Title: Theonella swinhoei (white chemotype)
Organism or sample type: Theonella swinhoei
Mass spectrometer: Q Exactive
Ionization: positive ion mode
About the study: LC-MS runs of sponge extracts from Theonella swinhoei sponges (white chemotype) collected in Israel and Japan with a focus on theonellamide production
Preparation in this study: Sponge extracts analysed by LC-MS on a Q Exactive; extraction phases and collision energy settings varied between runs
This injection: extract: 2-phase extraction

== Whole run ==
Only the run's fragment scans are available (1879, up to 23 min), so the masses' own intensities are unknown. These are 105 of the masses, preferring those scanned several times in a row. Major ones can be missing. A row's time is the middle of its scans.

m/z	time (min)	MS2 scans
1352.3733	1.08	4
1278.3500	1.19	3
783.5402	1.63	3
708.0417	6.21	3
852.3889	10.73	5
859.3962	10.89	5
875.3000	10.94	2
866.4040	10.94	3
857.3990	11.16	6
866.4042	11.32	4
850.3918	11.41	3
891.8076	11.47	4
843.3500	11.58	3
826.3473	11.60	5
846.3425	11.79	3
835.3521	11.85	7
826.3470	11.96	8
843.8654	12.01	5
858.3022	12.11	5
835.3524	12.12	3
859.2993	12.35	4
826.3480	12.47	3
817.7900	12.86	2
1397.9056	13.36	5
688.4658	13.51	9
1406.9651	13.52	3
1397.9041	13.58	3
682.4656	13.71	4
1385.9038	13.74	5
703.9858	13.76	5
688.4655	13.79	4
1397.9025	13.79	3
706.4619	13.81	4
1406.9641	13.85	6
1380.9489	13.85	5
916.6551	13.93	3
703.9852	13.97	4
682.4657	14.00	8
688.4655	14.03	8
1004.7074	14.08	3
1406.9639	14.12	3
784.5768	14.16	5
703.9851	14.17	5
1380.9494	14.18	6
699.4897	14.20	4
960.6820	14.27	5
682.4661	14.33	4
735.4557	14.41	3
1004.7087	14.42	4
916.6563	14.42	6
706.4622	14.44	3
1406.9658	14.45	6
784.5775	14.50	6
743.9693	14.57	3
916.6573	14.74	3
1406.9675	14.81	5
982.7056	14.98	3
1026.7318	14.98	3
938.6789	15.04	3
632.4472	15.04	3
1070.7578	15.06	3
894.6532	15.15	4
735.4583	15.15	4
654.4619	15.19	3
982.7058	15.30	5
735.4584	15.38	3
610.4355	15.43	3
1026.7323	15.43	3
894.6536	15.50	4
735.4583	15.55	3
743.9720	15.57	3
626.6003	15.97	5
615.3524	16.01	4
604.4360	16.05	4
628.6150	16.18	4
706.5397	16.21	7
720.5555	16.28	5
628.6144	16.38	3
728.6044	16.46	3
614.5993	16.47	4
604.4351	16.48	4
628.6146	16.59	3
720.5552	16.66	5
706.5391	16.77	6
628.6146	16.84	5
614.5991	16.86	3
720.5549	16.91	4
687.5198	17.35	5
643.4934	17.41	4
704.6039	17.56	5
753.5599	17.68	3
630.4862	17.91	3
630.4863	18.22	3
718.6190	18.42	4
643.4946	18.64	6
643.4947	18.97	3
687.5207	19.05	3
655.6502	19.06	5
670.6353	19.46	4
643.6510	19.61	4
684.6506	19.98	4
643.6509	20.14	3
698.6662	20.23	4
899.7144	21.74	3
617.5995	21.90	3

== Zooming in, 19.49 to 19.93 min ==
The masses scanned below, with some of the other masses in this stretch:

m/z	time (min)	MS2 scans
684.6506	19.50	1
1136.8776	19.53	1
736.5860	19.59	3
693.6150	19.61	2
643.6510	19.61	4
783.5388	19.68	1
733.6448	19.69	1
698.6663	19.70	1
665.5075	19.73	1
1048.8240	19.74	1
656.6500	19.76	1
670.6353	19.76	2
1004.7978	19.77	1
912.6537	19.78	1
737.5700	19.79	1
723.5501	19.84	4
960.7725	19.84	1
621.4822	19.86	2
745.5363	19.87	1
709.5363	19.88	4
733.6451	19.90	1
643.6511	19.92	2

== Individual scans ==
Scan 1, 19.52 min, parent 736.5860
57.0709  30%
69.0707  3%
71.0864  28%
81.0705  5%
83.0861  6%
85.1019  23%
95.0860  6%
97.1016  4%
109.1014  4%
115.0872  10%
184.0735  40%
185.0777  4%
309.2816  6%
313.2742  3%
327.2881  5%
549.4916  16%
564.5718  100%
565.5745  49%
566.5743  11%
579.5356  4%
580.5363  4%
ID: Fragments with one fitting formula: 115.0872 C5H11N2O+, 95.0860 C7H11+, 85.1019 C6H13+, 83.0861 C6H11+, 81.0705 C6H9+, 71.0864 C5H11+. No formula scored well. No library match.

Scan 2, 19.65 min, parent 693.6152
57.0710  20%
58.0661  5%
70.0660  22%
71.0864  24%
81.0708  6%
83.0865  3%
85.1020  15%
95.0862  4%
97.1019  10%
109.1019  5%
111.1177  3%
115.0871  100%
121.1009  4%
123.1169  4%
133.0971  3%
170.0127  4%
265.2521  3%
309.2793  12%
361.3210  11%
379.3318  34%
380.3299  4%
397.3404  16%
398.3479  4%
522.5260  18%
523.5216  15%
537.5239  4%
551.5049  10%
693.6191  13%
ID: Tentatively CCCCCCCCC=CCCCCCCCCCCCC(=O)OC(CCCCCCC)CCCCCCC(=O)NC(CCCN)C(=O)O or a related isomer (C42H80N2O5, [M+H]+). Class: Carboxylic acids and derivatives.
Peak formulas, by exact mass: 57.0710 = C4H9+; 58.0661 = C3H8N+; 70.0660 = C4H8N+; 71.0864 = C5H11+; 81.0708 = C6H9+; 85.1020 = C6H13+; 97.1019 = C7H13+; 109.1019 = C8H13+; 115.0871 = C5H11N2O+; 123.1169 = C9H15+; 309.2793 = C20H37O2+; 379.3318 = C23H43N2O2+; 522.5260 = C34H68NO2+ (C8H13NO3 lost); 523.5216 = C33H67N2O2+ (C9H14O3 lost); 551.5049 = C35H67O4+ (C7H14N2O lost); 693.6191 = precursor

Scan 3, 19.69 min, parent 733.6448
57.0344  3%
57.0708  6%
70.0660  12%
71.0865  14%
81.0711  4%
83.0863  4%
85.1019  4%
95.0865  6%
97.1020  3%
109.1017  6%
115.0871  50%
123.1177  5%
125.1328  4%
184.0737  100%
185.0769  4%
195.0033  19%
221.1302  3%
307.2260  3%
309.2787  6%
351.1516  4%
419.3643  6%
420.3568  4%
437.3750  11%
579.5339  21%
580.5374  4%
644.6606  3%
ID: Fragments with one fitting formula: 115.0871 C5H11N2O+, 109.1017 C8H13+, 95.0865 C7H11+, 71.0865 C5H11+, 70.0660 C4H8N+, 57.0708 C4H9+. No formula scored well. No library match.

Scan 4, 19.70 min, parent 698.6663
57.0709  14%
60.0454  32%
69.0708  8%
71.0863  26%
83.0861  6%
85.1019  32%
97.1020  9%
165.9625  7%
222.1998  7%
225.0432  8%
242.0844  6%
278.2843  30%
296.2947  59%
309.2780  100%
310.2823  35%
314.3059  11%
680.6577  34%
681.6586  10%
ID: Ion formula probably C43H88NO5+.
Peak formulas, by exact mass: 57.0709 = C4H9+; 69.0708 = C5H9+; 71.0863 = C5H11+; 83.0861 = C6H11+; 85.1019 = C6H13+; 97.1020 = C7H13+; 278.2843 = C19H36N+; 296.2947 = C19H38NO+; 314.3059 = C19H40NO2+; 680.6577 = C43H86NO4+ (H2O lost)

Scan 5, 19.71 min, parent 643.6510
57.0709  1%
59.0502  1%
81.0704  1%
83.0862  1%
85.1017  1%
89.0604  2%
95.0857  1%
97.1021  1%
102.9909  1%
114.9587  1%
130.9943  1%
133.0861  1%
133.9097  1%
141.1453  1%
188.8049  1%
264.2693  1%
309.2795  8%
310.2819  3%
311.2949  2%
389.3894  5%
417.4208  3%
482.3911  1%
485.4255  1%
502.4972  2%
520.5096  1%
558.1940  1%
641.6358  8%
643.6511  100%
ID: Fragments with one fitting formula: 97.1021 C7H13+, 95.0857 C7H11+, 89.0604 C4H9O2+, 85.1017 C6H13+, 83.0862 C6H11+, 81.0704 C6H9+. Possible markers: 89.0604 (polyethylene glycol unit). No formula scored well. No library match.

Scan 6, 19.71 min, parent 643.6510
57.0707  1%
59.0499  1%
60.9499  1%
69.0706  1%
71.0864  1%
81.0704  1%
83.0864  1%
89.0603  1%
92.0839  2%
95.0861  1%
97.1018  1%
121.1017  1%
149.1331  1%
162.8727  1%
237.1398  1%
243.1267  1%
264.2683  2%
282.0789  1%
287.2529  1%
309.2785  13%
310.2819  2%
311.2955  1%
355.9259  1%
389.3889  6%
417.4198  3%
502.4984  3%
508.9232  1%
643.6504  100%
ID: Fragments with one fitting formula: 149.1331 C11H17+, 121.1017 C9H13+, 97.1018 C7H13+, 95.0861 C7H11+, 89.0603 C4H9O2+, 83.0864 C6H11+, 81.0704 C6H9+, 71.0864 C5H11+, 69.0706 C5H9+, 59.0499 C3H7O+, 57.0707 C4H9+. No formula scored well. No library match.

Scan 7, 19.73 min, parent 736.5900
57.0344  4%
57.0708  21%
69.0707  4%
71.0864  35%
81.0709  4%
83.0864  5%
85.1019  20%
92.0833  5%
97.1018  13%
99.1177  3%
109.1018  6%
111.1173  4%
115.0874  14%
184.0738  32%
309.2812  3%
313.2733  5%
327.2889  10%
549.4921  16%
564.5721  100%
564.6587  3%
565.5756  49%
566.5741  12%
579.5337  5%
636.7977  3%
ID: Fragments with one fitting formula: 115.0874 C5H11N2O+, 109.1018 C8H13+, 97.1018 C7H13+, 85.1019 C6H13+, 71.0864 C5H11+, 57.0708 C4H9+. No formula scored well. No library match.

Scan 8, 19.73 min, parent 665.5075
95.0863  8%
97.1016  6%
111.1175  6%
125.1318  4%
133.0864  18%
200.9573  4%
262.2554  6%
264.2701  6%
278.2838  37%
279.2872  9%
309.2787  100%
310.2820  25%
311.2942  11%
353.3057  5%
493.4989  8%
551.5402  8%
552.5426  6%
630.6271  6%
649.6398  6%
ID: Fragments with one fitting formula: 133.0864 C6H13O3+, 111.1175 C8H15+, 97.1016 C7H13+, 95.0863 C7H11+. Possible markers: 133.0864 (polyethylene glycol unit). No formula scored well. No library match.

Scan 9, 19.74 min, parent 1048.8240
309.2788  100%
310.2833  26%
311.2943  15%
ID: Ion formula probably C58H114NO14+.
Peak formulas, by exact mass: 309.2788 = C20H37O2+
Possible structures for C58H110O14 [M+NH4]+ (probability): CCCCCCCCC=CCCCCCCCC(=O)OCCOCCOCCOCCOCCOCCOCCOCCOCCOCCOCCOC(=O)CCCCCCCC=CCCCCCCCC (in silico) (0.20); something else (0.80)

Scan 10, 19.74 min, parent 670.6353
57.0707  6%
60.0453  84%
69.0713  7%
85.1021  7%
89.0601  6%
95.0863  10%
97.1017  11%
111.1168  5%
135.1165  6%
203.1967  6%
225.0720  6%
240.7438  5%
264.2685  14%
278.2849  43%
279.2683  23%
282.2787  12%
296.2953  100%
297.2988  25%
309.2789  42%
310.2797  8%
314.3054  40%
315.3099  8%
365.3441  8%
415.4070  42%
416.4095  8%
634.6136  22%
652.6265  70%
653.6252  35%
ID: Likely the lipid Cer 41:0;O4 (C41H83NO5, [M+H]+).
Peak formulas, by exact mass: 57.0707 = C4H9+; 60.0453 = C2H6NO+; 85.1021 = C6H13+; 95.0863 = C7H11+; 97.1017 = C7H13+; 111.1168 = C8H15+; 135.1165 = C10H15+; 264.2685 = C18H34N+; 278.2849 = C19H36N+; 279.2683 = C19H35O+; 296.2953 = C19H38NO+; 309.2789 = C20H37O2+; 314.3054 = C19H40NO2+; 365.3441 = C24H45O2+; 634.6136 = C41H80NO3+ (2 H2O lost); 652.6265 = C41H82NO4+ (H2O lost)

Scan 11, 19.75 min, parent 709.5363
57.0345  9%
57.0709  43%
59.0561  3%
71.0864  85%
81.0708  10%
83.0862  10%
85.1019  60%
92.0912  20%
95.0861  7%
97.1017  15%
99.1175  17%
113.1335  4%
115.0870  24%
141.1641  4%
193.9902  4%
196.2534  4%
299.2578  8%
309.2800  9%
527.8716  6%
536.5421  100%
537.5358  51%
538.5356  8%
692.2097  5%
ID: Ion formula probably C38H78O9P+.
Peak formulas, by exact mass: 57.0345 = C3H5O+; 57.0709 = C4H9+; 71.0864 = C5H11+; 81.0708 = C6H9+; 83.0862 = C6H11+; 85.1019 = C6H13+; 95.0861 = C7H11+; 97.1017 = C7H13+; 99.1175 = C7H15+; 113.1335 = C8H17+; 141.1641 = C10H21+; 309.2800 = C20H37O2+

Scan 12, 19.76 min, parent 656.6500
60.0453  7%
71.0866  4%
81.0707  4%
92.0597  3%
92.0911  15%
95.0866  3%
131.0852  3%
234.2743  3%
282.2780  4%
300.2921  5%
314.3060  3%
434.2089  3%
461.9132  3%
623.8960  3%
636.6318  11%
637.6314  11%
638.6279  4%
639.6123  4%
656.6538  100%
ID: Fragments with one fitting formula: 95.0866 C7H11+, 81.0707 C6H9+, 60.0453 C2H6NO+. No formula scored well. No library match.

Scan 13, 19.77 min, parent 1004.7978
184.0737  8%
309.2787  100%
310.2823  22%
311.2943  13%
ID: Ion C56H110NO13+, likely [M+NH4]+ of C56H106O13; structure open.
Peak formulas, by exact mass: 309.2787 = C20H37O2+; 311.2943 = C20H39O2+
Possible structures for C56H106O13 [M+NH4]+ (probability): CCCCCCCCC=CCCCCCCCC(=O)OCCOCCOCCOCCOCCOCCOCCOCCOCCOCCOC(=O)CCCCCCCC=CCCCCCCCC (in silico) (0.14); something else (0.86)

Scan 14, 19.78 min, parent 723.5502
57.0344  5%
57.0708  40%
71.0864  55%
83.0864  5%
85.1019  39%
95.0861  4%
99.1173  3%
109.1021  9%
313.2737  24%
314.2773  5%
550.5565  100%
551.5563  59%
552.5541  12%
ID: Fragments with one fitting formula: 109.1021 C8H13+, 85.1019 C6H13+, 71.0864 C5H11+, 57.0708 C4H9+, 57.0344 C3H5O+. Formula candidates: C41H75N2O8+ 0.23. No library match.

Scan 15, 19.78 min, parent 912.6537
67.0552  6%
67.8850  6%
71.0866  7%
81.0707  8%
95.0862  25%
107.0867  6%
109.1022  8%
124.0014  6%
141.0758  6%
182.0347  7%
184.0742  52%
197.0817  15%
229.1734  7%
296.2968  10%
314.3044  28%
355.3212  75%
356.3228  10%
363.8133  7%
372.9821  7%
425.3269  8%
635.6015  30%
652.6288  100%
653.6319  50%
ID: Ion formula probably C47H95NO13P+.
Peak formulas, by exact mass: 67.0552 = C5H7+; 71.0866 = C5H11+; 81.0707 = C6H9+; 95.0862 = C7H11+; 107.0867 = C8H11+; 109.1022 = C8H13+; 184.0742 = C5H15NO4P+; 197.0817 = C10H13O4+; 296.2968 = C19H38NO+; 355.3212 = C22H43O3+; 425.3269 = C25H45O5+; 635.6015 = C41H79O4+; 652.6288 = C41H82NO4+

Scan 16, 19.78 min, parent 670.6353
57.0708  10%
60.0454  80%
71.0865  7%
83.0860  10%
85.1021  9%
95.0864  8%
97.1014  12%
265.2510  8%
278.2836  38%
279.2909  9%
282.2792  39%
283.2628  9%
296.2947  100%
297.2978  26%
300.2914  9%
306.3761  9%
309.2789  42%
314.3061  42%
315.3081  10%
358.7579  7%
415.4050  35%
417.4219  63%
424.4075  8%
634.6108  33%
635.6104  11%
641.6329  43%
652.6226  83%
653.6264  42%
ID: Likely the lipid Cer 41:0;O4 (C41H83NO5, [M+H]+).
Peak formulas, by exact mass: 57.0708 = C4H9+; 60.0454 = C2H6NO+; 71.0865 = C5H11+; 83.0860 = C6H11+; 85.1021 = C6H13+; 95.0864 = C7H11+; 97.1014 = C7H13+; 282.2792 = C18H36NO+; 296.2947 = C19H38NO+; 300.2914 = C18H38NO2+; 309.2789 = C20H37O2+; 314.3061 = C19H40NO2+

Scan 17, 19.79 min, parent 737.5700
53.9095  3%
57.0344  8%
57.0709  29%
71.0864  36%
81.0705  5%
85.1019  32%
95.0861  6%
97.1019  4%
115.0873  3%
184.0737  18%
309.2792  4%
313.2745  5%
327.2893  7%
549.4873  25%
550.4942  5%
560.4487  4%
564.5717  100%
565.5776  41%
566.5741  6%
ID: Fragments with one fitting formula: 95.0861 C7H11+, 85.1019 C6H13+, 81.0705 C6H9+, 71.0864 C5H11+, 57.0344 C3H5O+. No formula scored well. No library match.

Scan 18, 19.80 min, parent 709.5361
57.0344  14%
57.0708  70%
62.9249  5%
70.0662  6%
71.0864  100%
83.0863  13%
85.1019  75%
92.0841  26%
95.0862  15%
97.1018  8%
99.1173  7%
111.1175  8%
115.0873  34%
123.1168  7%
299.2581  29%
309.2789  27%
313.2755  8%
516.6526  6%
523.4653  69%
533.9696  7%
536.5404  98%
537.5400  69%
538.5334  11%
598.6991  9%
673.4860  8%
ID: Ion formula probably C38H78O9P+.
Peak formulas, by exact mass: 57.0344 = C3H5O+; 57.0708 = C4H9+; 71.0864 = C5H11+; 83.0863 = C6H11+; 85.1019 = C6H13+; 95.0862 = C7H11+; 97.1018 = C7H13+; 99.1173 = C7H15+; 111.1175 = C8H15+; 123.1168 = C9H15+; 299.2581 = C18H35O3+; 309.2789 = C20H37O2+; 313.2755 = C19H37O3+

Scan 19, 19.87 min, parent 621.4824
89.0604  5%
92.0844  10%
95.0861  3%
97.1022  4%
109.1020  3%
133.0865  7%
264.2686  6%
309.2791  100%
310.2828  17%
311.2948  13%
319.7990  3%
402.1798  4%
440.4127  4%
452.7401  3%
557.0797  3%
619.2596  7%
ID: Fragments with one fitting formula: 133.0865 C6H13O3+, 89.0604 C4H9O2+. Formula candidates: C36H65N2O6+ 0.10. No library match.

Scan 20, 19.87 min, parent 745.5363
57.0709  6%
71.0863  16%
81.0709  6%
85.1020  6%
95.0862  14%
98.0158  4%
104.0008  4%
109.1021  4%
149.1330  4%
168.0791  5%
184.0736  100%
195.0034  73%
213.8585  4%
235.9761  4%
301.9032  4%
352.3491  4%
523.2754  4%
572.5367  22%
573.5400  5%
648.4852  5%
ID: Fragments with one fitting formula: 95.0862 C7H11+, 85.1020 C6H13+, 81.0709 C6H9+, 71.0863 C5H11+. No formula scored well. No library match.

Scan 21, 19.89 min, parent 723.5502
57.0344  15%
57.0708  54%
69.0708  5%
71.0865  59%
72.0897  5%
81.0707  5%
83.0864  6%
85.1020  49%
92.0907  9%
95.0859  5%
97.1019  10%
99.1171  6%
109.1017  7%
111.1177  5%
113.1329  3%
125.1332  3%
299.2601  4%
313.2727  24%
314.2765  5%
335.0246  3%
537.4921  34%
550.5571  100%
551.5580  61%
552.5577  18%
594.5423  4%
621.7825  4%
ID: Fragments with one fitting formula: 109.1017 C8H13+, 99.1171 C7H15+, 97.1019 C7H13+, 95.0859 C7H11+, 85.1020 C6H13+, 83.0864 C6H11+, 71.0865 C5H11+, 69.0708 C5H9+, 57.0708 C4H9+, 57.0344 C3H5O+. Formula candidates: C41H75N2O8+ 0.22. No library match.

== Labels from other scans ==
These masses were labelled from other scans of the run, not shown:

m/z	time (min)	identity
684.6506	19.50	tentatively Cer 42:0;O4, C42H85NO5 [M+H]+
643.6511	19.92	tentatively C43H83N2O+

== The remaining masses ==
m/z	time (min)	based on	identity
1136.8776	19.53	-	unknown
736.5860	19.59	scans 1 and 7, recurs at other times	unknown (perhaps background, or a peak's tail)
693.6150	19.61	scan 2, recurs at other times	tentatively CCCCCCCCC=CCCCCCCCCCCCC(=O)OC(CCCCCCC)CCCCCCC(=O)NC(CCCN)C(=O)O or an isomer, C42H80N2O5 [M+H]+ (perhaps background, or a peak's tail)
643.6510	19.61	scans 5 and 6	unknown
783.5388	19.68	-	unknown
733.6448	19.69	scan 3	unknown
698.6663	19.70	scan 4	tentatively C43H88NO5+
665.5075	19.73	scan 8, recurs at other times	unknown (perhaps background, or a peak's tail)
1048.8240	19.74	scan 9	tentatively C58H114NO14+
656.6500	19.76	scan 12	unknown
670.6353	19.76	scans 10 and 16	likely Cer 41:0;O4, C41H83NO5 [M+H]+
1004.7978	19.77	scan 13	probably C56H106O13 [M+NH4]+
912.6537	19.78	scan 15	tentatively C47H95NO13P+
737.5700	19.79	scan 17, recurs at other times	unknown (perhaps background, or a peak's tail)
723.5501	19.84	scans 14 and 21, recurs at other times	unknown (perhaps background, or a peak's tail)
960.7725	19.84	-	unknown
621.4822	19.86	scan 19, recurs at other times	unknown (perhaps background, or a peak's tail)
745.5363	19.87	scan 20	unknown
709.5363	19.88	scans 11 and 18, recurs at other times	tentatively C38H78O9P+ (perhaps background, or a peak's tail)
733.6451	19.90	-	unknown